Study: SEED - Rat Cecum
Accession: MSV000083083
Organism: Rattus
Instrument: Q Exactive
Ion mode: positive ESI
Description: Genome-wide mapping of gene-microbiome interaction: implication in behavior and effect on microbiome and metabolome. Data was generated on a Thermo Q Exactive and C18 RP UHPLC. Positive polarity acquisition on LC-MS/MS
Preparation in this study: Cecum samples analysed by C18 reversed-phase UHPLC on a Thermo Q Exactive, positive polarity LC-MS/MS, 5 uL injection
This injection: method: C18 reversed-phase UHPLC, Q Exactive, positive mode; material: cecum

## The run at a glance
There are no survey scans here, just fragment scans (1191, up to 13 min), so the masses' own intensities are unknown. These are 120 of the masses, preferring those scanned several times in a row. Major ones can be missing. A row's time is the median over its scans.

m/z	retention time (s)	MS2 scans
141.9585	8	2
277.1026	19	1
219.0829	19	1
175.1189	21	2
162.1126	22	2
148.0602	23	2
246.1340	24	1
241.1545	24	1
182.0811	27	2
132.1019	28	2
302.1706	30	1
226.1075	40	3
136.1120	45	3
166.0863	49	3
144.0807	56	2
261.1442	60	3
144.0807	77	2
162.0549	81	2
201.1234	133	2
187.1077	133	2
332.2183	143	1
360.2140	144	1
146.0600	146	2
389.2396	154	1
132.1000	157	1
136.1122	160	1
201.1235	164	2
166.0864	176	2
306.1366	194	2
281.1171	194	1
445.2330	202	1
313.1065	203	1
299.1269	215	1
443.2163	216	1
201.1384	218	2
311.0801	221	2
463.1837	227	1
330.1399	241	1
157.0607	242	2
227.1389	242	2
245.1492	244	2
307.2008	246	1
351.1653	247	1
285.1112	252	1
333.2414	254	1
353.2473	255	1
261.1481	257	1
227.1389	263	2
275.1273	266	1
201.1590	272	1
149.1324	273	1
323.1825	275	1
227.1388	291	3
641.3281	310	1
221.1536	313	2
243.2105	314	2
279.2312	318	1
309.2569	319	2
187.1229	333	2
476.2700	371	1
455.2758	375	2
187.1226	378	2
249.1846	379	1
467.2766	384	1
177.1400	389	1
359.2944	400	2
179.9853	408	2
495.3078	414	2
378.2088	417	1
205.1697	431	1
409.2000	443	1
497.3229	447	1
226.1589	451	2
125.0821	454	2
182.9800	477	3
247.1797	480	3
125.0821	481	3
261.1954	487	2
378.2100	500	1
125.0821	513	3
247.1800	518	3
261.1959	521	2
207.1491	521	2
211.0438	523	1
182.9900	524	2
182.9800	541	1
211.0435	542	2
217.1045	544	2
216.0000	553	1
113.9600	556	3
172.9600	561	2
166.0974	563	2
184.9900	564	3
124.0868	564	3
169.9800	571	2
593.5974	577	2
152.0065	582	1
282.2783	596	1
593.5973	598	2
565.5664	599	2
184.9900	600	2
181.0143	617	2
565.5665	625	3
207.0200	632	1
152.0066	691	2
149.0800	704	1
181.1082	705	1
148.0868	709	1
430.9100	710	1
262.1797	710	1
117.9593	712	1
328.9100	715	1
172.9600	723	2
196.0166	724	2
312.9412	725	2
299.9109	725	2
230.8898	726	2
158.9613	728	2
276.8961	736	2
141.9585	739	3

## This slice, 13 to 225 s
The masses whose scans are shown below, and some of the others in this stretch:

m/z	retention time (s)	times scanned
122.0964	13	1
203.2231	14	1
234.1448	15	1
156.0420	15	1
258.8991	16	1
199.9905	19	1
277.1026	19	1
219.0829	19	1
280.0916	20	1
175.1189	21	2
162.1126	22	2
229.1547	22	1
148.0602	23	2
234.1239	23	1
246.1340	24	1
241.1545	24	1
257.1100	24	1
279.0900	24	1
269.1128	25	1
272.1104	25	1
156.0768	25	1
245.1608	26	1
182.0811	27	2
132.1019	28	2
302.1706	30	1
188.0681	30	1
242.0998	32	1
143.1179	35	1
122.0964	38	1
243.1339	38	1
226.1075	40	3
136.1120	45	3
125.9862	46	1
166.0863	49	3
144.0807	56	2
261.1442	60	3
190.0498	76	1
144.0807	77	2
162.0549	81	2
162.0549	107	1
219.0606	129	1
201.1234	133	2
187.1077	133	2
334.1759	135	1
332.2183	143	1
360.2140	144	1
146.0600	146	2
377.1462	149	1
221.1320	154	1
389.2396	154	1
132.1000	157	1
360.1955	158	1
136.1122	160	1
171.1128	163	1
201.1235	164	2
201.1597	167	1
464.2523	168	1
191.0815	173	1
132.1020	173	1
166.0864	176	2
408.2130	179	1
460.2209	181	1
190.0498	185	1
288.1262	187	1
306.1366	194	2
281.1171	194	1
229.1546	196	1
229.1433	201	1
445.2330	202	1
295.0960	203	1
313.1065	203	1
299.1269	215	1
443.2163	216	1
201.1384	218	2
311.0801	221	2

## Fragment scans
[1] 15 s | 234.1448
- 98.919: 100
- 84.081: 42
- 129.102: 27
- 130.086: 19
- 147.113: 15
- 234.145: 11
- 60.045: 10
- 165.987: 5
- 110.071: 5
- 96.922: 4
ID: C9H20N3O4+; most likely C9H19N3O4 as [M+H]+. No structure assigned. A better scan would help confirm this. (p = 0.92).
Annotated peaks: 60.045 C2H6NO+ loss of C7H14N2O3; 84.081 C5H10N+ loss of C4H10N2O4; 110.071 C5H8N3+; 129.102 C6H13N2O+ loss of C3H7NO3; 130.086 C6H12NO2+ loss of C3H8N2O2; 147.113 C6H15N2O2+ loss of C3H5NO2; 234.145 precursor
Possible structures for C9H19N3O4 [M+H]+ (probability): Seryl-lysine, NCCCCC(NC(=O)C(N)CO)C(=O)O: 0.11; other: 0.89

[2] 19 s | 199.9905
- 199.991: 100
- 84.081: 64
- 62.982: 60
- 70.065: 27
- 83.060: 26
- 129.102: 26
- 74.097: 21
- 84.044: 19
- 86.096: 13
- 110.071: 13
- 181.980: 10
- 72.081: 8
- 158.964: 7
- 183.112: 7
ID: Reads as salt cluster ion (C4H3NO2F3Na2+). (p = 0.93)

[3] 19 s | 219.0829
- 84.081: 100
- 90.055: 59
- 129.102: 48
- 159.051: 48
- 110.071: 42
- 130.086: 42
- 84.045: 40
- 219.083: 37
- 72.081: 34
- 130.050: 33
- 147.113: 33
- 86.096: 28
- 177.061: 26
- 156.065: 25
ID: Unknown.

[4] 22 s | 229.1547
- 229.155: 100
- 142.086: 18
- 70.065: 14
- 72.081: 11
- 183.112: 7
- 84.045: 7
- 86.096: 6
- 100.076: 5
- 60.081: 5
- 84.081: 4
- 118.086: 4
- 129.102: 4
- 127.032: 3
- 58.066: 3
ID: Likely Tmap, CC(C(=O)N1CCCC1C(=O)[O-])[N+](C)(C)C (C11H21N2O3, [M]+). (p = 0.71). Likely class: Carboxylic acids and derivatives.
Annotated peaks: 58.066 C3H8N+ loss of C8H13NO3; 60.081 C3H10N+ protonated trimethylamine; 70.065 C4H8N+ pyrrolinium (proline/pyrrolidine immonium); 72.081 C4H10N+ loss of C7H11NO3; 84.045 C4H6NO+ loss of C7H15NO2; 84.081 C5H10N+ loss of C6H11NO3; 86.096 C5H12N+ loss of C6H9NO3; 100.076 C5H10NO+ loss of C6H11NO2; 118.086 C5H12NO2+ loss of C6H9NO; 129.102 C6H13N2O+ loss of C5H8O2; 142.086 C7H12NO2+ loss of C4H9NO; 183.112 C9H15N2O2+ loss of C2H6O; 229.155 precursor
Possible structures for C11H20N2O3 [M]+ (probability): Tmap, CC(C(=O)N1CCCC1C(=O)[O-])[N+](C)(C)C: 0.71; other: 0.29

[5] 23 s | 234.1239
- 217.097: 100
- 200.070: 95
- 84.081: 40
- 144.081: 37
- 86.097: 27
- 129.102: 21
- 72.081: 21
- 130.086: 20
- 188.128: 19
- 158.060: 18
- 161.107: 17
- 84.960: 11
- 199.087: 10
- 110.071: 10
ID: Best ion formula, uncertain: C12H16N3O2+. This ion alone may not settle the call. (p = 0.84).
Annotated peaks: 72.081 C4H10N+ loss of C8H6N2O2; 84.081 C5H10N+ loss of C7H6N2O2; 86.097 C5H12N+ loss of C7H4N2O2; 110.071 C5H8N3+ loss of C7H8O2; 129.102 C6H13N2O+ loss of C6H3NO; 130.086 C6H12NO2+ loss of C6H4N2; 144.081 C10H10N+ loss of C2H6N2O2; 158.060 C10H8NO+ loss of C2H8N2O; 161.107 C10H13N2+ loss of C2H3NO2; 199.087 C12H11N2O+ loss of H2O + NH3; 217.097 C12H13N2O2+ loss of NH3

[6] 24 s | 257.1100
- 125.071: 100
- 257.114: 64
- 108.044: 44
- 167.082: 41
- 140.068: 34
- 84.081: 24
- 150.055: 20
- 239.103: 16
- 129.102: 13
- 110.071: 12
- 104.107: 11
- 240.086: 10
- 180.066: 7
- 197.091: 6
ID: C11H17N2O5+; most likely C11H16N2O5 as [M+H]+. No structure assigned. (p = 0.73).
Annotated peaks: 84.081 C5H10N+ loss of C6H7NO5; 104.107 C5H14NO+ loss of C6H3NO4; 108.044 C6H6NO+ loss of C5H11NO4; 125.071 C6H9N2O+ loss of C5H8O4; 129.102 C6H13N2O+ loss of C5H4O4; 150.055 C8H8NO2+ loss of C3H9NO3; 167.082 C8H11N2O2+ loss of C3H6O3; 180.066 C9H10NO3+ loss of C2H7NO2; 197.091 C9H13N2O3+ loss of C2H4O2; 239.103 C11H15N2O4+ loss of H2O; 240.086 C11H14NO5+ loss of NH3; 257.114 precursor
Possible structures for C11H16N2O5 [M+H]+ (probability): 1-(beta-Ribofuranosyl)-1,4-dihydronicotinamide, NC(=O)C1=CN(C2OC(CO)C(O)C2O)C=CC1: 0.12; C=C1NC(=O)C(C)=CN1C1OC(CO)C(O)C1O: 0.04; NC(=O)C1=CN(C2OC(CO)C(O)C2O)CC=C1: 0.03; other: 0.81

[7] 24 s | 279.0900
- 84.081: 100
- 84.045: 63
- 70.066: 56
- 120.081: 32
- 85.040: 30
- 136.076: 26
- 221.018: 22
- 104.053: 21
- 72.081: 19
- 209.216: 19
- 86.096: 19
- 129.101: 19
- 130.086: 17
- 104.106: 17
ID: Tentative formulas, best first: C12H15N4O2S+ 0.20. Small ions: 136.076 C8H10NO+, 120.081 C8H10N+, 86.096 C5H12N+, 85.040 C3H5N2O+, 84.081 C5H10N+, 84.045 C4H6NO+, 72.081 C4H10N+, 70.066 C4H8N+. Commonly read as 136.076 (tyrosine immonium), 120.081 (phenylalanine immonium), 86.096 (leucine or isoleucine immonium), though other structures fit.

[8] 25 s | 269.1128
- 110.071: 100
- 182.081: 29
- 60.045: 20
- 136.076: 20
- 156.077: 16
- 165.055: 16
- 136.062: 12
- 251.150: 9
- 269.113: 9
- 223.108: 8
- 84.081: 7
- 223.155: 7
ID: Tentatively Ser-Tyr, NC(CO)C(=O)NC(Cc1ccc(O)cc1)C(=O)O or a related isomer (C12H16N2O5, [M+H]+).

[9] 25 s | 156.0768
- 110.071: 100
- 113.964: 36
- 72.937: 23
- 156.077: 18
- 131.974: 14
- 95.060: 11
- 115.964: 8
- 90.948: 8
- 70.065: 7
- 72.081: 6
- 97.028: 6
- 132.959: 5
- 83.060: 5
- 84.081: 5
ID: Likely histidine, NC(Cc1c[nH]cn1)C(=O)O (C6H9N3O2, [M+H]+). (p = 0.88).
Annotated peaks: 70.065 C4H8N+ loss of C2H2N2O2; 72.081 C4H10N+ loss of C2N2O2; 83.060 C4H7N2+ loss of C2H3NO2; 84.081 C5H10N+ loss of CN2O2; 95.060 C5H7N2+ loss of CH3NO2; 97.028 C5H5O2+ loss of CH5N3; 110.071 C5H8N3+ histidine immonium; 156.077 precursor
Possible structures for C6H9N3O2 [M+H]+ (probability): histidine, NC(Cc1c[nH]cn1)C(=O)O: 0.88; other: 0.12

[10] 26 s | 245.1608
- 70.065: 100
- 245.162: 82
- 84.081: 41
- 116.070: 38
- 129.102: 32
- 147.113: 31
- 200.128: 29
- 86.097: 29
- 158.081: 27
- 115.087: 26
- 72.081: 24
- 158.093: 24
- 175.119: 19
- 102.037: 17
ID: C10H21N4O3+; most likely C10H20N4O3 as [M+H]+. No structure assigned. (p = 0.84).
Annotated peaks: 70.065 C4H8N+ loss of C6H13N3O3; 72.081 C4H10N+ loss of C6H11N3O3; 84.081 C5H10N+ loss of C5H11N3O3; 86.097 C5H12N+ loss of C5H9N3O3; 115.087 C5H11N2O+ loss of C5H10N2O2; 116.070 C5H10NO2+ loss of C5H11N3O; 129.102 C6H13N2O+ loss of C4H8N2O2; 147.113 C6H15N2O2+ loss of C4H6N2O; 158.081 C7H12NO3+ loss of C3H9N3; 158.093 C6H12N3O2+ loss of C4H9NO; 175.119 C6H15N4O2+ loss of C4H6O; 245.162 precursor
Possible structures for C10H20N4O3 [M+H]+ (probability): C4:0 N-Acyl Arginine, CCCC(=O)NC(CCCNC(=N)N)C(=O)O (in silico): 0.07; CC(C)C(=O)NC(CCCNC(=N)N)C(=O)O (in silico): 0.04; other: 0.89

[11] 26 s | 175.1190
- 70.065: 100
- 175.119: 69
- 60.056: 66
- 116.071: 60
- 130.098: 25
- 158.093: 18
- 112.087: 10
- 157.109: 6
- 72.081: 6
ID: Arginine, C6H14N4O2, [M+H]+, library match (level 2). SMILES N=C(N)NCCCC(N)C(=O)O.
Annotated peaks: 70.065 C4H8N+ loss of C2H7N3O2; 72.081 C4H10N+ loss of C2H5N3O2; 112.087 C5H10N3+ loss of CH5NO2; 116.071 C5H10NO2+ loss of CH5N3; 130.098 C5H12N3O+ loss of CH3NO; 157.109 C6H13N4O+ loss of H2O; 158.093 C6H12N3O2+ loss of NH3; 175.119 precursor

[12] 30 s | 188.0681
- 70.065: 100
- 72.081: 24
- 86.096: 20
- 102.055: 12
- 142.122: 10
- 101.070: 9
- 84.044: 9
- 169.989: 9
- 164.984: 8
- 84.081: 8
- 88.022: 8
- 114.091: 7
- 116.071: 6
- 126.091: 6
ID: Best ion formula, uncertain: C9H11NNaO2+. May be an in-source fragment. (p = 0.63).
Annotated peaks: 70.065 C4H8N+ loss of C5H3NaO2; 84.044 C4H6NO+ loss of C5H5NaO; 84.081 C5H10N+ loss of C4HNaO2; 102.055 C4H8NO2+ loss of C5H3Na; 116.071 C5H10NO2+ loss of C4HNa

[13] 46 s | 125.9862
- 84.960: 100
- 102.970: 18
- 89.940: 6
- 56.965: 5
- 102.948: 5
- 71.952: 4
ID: Reads as inorganic or metal-containing ion. (p = 0.80)

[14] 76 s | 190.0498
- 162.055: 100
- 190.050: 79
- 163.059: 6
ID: C10H8NO3+; most likely C10H7NO3 as [M+H]+. No structure assigned. (p = 0.89).
Annotated peaks: 162.055 C9H8NO2+ loss of CO; 190.050 precursor
Possible structures for C10H7NO3 [M+H]+ (probability): Kynurenic acid, O=C(O)c1cc(=O)c2ccccc2[nH]1: 0.38; (8-hydroxyquinolin-2-yl) formate, O=COc1ccc2cccc(O)c2n1: 0.08; 8-hydroxy-2-quinolinecarboxylic acid, O=C(O)c1ccc2cccc(O)c2n1: 0.03; other: 0.51

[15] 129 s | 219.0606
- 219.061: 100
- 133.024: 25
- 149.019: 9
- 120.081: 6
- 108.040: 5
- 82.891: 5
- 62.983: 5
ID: Tentative formulas, best first: C7H11N2O6+ 0.13. Small ions: 120.081 C8H10N+. Commonly read as 120.081 (phenylalanine immonium), though other structures fit.

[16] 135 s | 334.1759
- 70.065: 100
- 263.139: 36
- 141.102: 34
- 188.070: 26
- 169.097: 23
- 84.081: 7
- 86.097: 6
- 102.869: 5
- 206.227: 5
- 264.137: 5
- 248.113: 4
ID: [M+H]+ of C17H23N3O4; probably Ala-Pro-Phe, CC(N)C(=O)N1CCCC1C(=O)NC(Cc1ccccc1)C(=O)O or a near isomer. (p = 0.75).
Annotated peaks: 70.065 C4H8N+; 84.081 C5H10N+; 86.097 C5H12N+; 141.102 C7H13N2O+ loss of C10H11NO3; 169.097 C8H13N2O2+ loss of C9H11NO2; 188.070 C11H10NO2+ loss of C6H14N2O2; 263.139 C14H19N2O3+ loss of C3H5NO

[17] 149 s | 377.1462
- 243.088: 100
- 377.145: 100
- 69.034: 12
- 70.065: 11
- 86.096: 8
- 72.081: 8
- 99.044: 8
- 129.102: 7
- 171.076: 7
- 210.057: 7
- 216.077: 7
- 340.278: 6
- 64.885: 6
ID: [M+H]+ of C17H20N4O6; best candidate, uncertain: Riboflavin, Cc1cc2nc3c(=O)[nH]c(=O)nc-3n(CC(O)C(O)C(O)CO)c2cc1C. (p = 0.69).
Annotated peaks: 69.034 C4H5O+; 70.065 C4H8N+; 72.081 C4H10N+; 86.096 C5H12N+; 99.044 C5H7O2+; 129.102 C6H13N2O+; 171.076 C7H11N2O3+; 216.077 C11H10N3O2+ loss of C6H11NO4; 243.088 C12H11N4O2+ loss of C5H10O4; 377.145 precursor
Possible structures for C17H20N4O6 [M+H]+ (probability): Riboflavin, Cc1cc2nc3c(=O)[nH]c(=O)nc-3n(CC(O)C(O)C(O)CO)c2cc1C: 0.69; Cc1cc2nc(-c3nnco3)c(=O)n(CC(O)C(O)C(O)CO)c2cc1C: 0.08; Cc1cccc2c1nc1c(=O)n(C)c(=O)nc-1n2CC(O)C(O)C(O)CO: 0.07; Cc1cc2nc3[nH]c(=O)n(CC(O)C(O)C(O)CO)c(=O)c3nc2cc1C: 0.06; other: 0.10

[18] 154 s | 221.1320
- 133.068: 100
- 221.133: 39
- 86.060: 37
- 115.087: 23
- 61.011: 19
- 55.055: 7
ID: Tentative formulas, best first: C9H21N2O2S+ 0.55. If right, neutral C9H20N2O2S, [M+H]+. Assuming C9H21N2O2S+: peaks explained: 133.068 C6H13OS+, 115.087 C5H11N2O+, 86.060 C4H8NO+, 61.011 C2H5S+, 55.055 C4H7+.

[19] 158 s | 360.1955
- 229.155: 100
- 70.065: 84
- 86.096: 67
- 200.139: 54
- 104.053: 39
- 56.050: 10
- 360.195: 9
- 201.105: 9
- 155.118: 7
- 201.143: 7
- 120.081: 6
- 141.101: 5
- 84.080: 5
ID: C16H30N3O4S+; most likely C16H29N3O4S as [M+H]+. No structure assigned. (p = 0.86).
Annotated peaks: 56.050 C3H6N+; 70.065 C4H8N+; 84.080 C5H10N+; 86.096 C5H12N+; 104.053 C4H10NS+; 120.081 C8H10N+; 141.101 C7H13N2O+; 155.118 C8H15N2O+; 200.139 C9H18N3O2+ loss of C7H12O2S; 201.105 C9H17N2OS+ loss of C7H13NO3; 229.155 C11H21N2O3+ loss of C5H9NOS; 360.195 precursor
Possible structures for C16H29N3O4S [M+H]+ (probability): Met-Pro-Leu, CSCCC(N)C(=O)N1CCCC1C(=O)NC(CC(C)C)C(=O)O: 0.20; Met-Pro-Ile, CCC(C)C(NC(=O)C1CCCN1C(=O)C(N)CCSC)C(=O)O: 0.17; other: 0.63

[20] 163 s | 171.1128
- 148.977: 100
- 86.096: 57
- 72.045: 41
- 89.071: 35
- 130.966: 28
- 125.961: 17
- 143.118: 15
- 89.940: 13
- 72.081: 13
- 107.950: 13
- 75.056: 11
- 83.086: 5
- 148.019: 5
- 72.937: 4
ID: C8H15N2O2+; most likely C8H14N2O2 as [M+H]+. No structure assigned. (p = 0.71).
Annotated peaks: 72.045 C3H6NO+ loss of C5H9NO; 72.081 C4H10N+ loss of C4H5NO2; 75.056 C2H7N2O+ loss of C6H8O; 83.086 C6H11+ loss of C2H4N2O2; 86.096 C5H12N+ loss of C3H3NO2; 89.071 C3H9N2O+ loss of C5H6O; 143.118 C7H15N2O+ loss of CO
Possible structures for C8H14N2O2 [M+H]+ (probability): 2-methyl-5-propan-2-yl-2,5-dihydropyrazine-3,6-diol, CC1N=C(O)C(C(C)C)N=C1O: 0.10; 3-(2-methylpropyl)piperazine-2,5-dione, CC(C)CC1NC(=O)CNC1=O: 0.04; other: 0.86

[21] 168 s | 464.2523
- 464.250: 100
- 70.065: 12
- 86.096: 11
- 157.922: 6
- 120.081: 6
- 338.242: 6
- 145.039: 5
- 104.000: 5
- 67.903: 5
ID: C25H35N3NaO4+; most likely C25H35N3O4 as [M+Na]+. No structure assigned. This ion alone may not settle the call. (p = 0.78).
Annotated peaks: 70.065 C4H8N+; 86.096 C5H12N+; 120.081 C8H10N+; 464.250 precursor

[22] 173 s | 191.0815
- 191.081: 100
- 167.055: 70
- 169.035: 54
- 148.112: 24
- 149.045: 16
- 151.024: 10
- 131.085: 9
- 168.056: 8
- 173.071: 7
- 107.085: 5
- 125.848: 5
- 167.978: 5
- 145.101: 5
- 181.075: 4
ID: Best ion formula, uncertain: C10H11N2O2+. A better scan would help confirm this. Much of the strong signal is not assigned to this ion.

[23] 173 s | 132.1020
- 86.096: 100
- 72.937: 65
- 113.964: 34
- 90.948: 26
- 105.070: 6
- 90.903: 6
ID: C6H14NO2+; most likely C6H13NO2 as [M+H]+. No structure assigned. Much of the strong signal is not assigned to this ion.

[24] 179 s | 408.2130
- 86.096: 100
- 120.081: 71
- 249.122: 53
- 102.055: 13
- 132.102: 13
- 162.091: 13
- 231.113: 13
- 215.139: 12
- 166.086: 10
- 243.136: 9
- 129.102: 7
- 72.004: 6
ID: Tentatively Glu-Phe-Ile, CCC(C)C(NC(=O)C(Cc1ccccc1)NC(=O)C(N)CCC(=O)O)C(=O)O or a related isomer (C20H29N3O6, [M+H]+). (p = 0.52).
Annotated peaks: 86.096 C5H12N+; 102.055 C4H8NO2+; 120.081 C8H10N+; 129.102 C6H13N2O+; 132.102 C6H14NO2+; 162.091 C10H12NO+; 166.086 C9H12NO2+; 215.139 C10H19N2O3+ loss of C10H11NO3; 231.113 C13H15N2O2+ loss of C7H15NO4
Possible structures for C20H29N3O6 [M+H]+ (probability): Glu-Phe-Ile, CCC(C)C(NC(=O)C(Cc1ccccc1)NC(=O)C(N)CCC(=O)O)C(=O)O: 0.07; Glu-Phe-Leu, CC(C)CC(NC(=O)C(Cc1ccccc1)NC(=O)C(N)CCC(=O)O)C(=O)O: 0.07; other: 0.86

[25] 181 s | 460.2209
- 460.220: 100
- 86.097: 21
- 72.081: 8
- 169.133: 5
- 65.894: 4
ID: Best ion formula, uncertain: C25H31N3NaO4+. A better scan would help confirm this. (p = 0.80).
Annotated peaks: 72.081 C4H10N+; 86.097 C5H12N+; 169.133 C9H17N2O+; 460.220 precursor
Possible structures for C25H31N3O4 [M+Na]+ (probability): Dicoumaroyl Spermidine, O=C(C=Cc1ccc(O)cc1)NCCCCNCCCNC(=O)C=Cc1ccc(O)cc1: 0.10; O=C1CC(c2ccc(O)cc2)NCCCN(C(=O)C=Cc2ccc(O)cc2)CCCCN1: 0.09; Lunarine, O=C1CCC23C=CC(=O)NCCCCNCCCNC(=O)C=Cc4ccc(c2c4)OC3C1: 0.06; other: 0.75

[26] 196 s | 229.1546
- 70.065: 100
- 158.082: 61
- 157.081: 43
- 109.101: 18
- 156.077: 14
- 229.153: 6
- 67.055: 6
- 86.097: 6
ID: C11H21N2O3+; most likely C11H20N2O3 as [M+H]+. No structure assigned. (p = 0.81).
Annotated peaks: 67.055 C5H7+ loss of C6H14N2O3; 70.065 C4H8N+ loss of C7H13NO3; 86.097 C5H12N+ loss of C6H9NO3; 109.101 C8H13+ loss of C3H8N2O3; 158.082 C7H12NO3+ loss of C4H9N; 229.153 precursor
Possible structures for C11H20N2O3 [M+H]+ (probability): Pro-ile, CCC(C)C(NC(=O)C1CCCN1)C(=O)O: 0.13; other: 0.87

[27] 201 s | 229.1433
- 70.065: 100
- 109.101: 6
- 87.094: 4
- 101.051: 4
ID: Small ions: 109.101 C8H13+, 70.065 C4H8N+. Commonly read as 70.065 (proline immonium), though other structures fit.

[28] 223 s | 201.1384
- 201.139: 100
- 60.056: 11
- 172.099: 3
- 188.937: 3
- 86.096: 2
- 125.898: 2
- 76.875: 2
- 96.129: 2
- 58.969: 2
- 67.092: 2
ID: Composition C13H17N2+; not identified further. A better scan would help confirm this.

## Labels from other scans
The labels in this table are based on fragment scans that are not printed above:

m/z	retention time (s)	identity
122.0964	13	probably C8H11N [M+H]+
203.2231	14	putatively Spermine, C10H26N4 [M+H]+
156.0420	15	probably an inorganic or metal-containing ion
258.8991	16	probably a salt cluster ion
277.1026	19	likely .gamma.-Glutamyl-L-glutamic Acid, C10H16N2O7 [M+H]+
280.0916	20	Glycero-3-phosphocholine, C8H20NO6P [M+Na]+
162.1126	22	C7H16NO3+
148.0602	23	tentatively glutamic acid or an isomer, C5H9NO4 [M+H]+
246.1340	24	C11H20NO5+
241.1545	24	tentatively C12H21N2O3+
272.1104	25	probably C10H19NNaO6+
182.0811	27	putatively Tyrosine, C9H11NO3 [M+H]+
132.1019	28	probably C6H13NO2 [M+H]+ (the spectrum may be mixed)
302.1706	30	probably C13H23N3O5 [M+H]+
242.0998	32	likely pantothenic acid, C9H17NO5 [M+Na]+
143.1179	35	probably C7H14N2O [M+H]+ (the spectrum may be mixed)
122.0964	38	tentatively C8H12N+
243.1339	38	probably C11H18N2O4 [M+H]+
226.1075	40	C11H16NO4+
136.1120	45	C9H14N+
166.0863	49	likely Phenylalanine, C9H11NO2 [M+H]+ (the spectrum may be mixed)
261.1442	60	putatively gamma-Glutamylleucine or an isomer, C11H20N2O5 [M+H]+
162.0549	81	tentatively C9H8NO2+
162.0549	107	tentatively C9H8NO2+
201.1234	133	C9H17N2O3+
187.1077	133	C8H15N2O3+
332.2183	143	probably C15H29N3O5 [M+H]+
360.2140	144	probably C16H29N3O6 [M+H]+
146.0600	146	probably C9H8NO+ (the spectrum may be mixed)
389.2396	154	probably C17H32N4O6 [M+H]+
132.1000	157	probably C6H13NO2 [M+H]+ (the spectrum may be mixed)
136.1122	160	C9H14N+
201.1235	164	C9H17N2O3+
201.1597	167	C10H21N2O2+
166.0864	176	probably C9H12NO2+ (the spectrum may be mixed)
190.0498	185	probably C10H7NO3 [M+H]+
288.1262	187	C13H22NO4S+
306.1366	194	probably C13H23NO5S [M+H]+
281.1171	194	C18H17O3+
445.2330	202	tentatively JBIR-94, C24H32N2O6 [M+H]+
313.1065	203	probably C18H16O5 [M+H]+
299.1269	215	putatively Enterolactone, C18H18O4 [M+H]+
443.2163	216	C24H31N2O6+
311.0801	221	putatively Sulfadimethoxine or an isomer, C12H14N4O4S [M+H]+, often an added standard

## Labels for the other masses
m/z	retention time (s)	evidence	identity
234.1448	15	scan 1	probably C9H19N3O4 [M+H]+
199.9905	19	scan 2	probably a salt cluster ion
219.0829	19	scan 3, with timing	probably [M+2Na-H]+ of the molecule that gives 175.1189 (putatively Arginine)
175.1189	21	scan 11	putatively Arginine, C6H14N4O2 [M+H]+
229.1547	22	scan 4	likely Tmap, C11H21N2O3 [M]+
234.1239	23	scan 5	tentatively C12H16N3O2+
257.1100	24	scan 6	probably C11H16N2O5 [M+H]+
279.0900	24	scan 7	no label
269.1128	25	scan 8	tentatively Ser-Tyr or an isomer, C12H16N2O5 [M+H]+
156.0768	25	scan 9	likely histidine, C6H9N3O2 [M+H]+
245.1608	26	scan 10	probably C10H20N4O3 [M+H]+
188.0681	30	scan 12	tentatively C9H11NNaO2+
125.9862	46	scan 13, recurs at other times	probably an inorganic or metal-containing ion (perhaps background, or a peak's tail)
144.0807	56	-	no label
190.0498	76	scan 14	probably C10H7NO3 [M+H]+
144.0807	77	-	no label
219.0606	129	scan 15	no label
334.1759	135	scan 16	likely Ala-Pro-Phe or an isomer, C17H23N3O4 [M+H]+
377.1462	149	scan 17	tentatively Riboflavin, C17H20N4O6 [M+H]+
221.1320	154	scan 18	no label
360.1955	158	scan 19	probably C16H29N3O4S [M+H]+
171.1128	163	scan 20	probably C8H14N2O2 [M+H]+
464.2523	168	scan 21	probably C25H35N3O4 [M+Na]+
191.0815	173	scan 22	tentatively C10H11N2O2+ (the spectrum may be mixed)
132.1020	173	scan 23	probably C6H13NO2 [M+H]+ (the spectrum may be mixed)
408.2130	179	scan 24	tentatively Glu-Phe-Ile or an isomer, C20H29N3O6 [M+H]+
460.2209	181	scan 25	tentatively C25H31N3NaO4+
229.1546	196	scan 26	probably C11H20N2O3 [M+H]+
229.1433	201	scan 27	no label
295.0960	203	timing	probably [M+H-H2O]+ of the molecule that gives 313.1065 (C18H16O5)
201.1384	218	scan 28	probably C13H17N2+

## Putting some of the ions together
- At 21 s, 2 masses probably come from one molecule, putatively Arginine (C6H14N4O2): 175.1189 [M+H]+ and 219.0829 [M+2Na-H]+.
- At 203 s, 2 masses probably come from one molecule, C18H16O5: 313.1065 [M+H]+ and 295.0960 [M+H-H2O]+.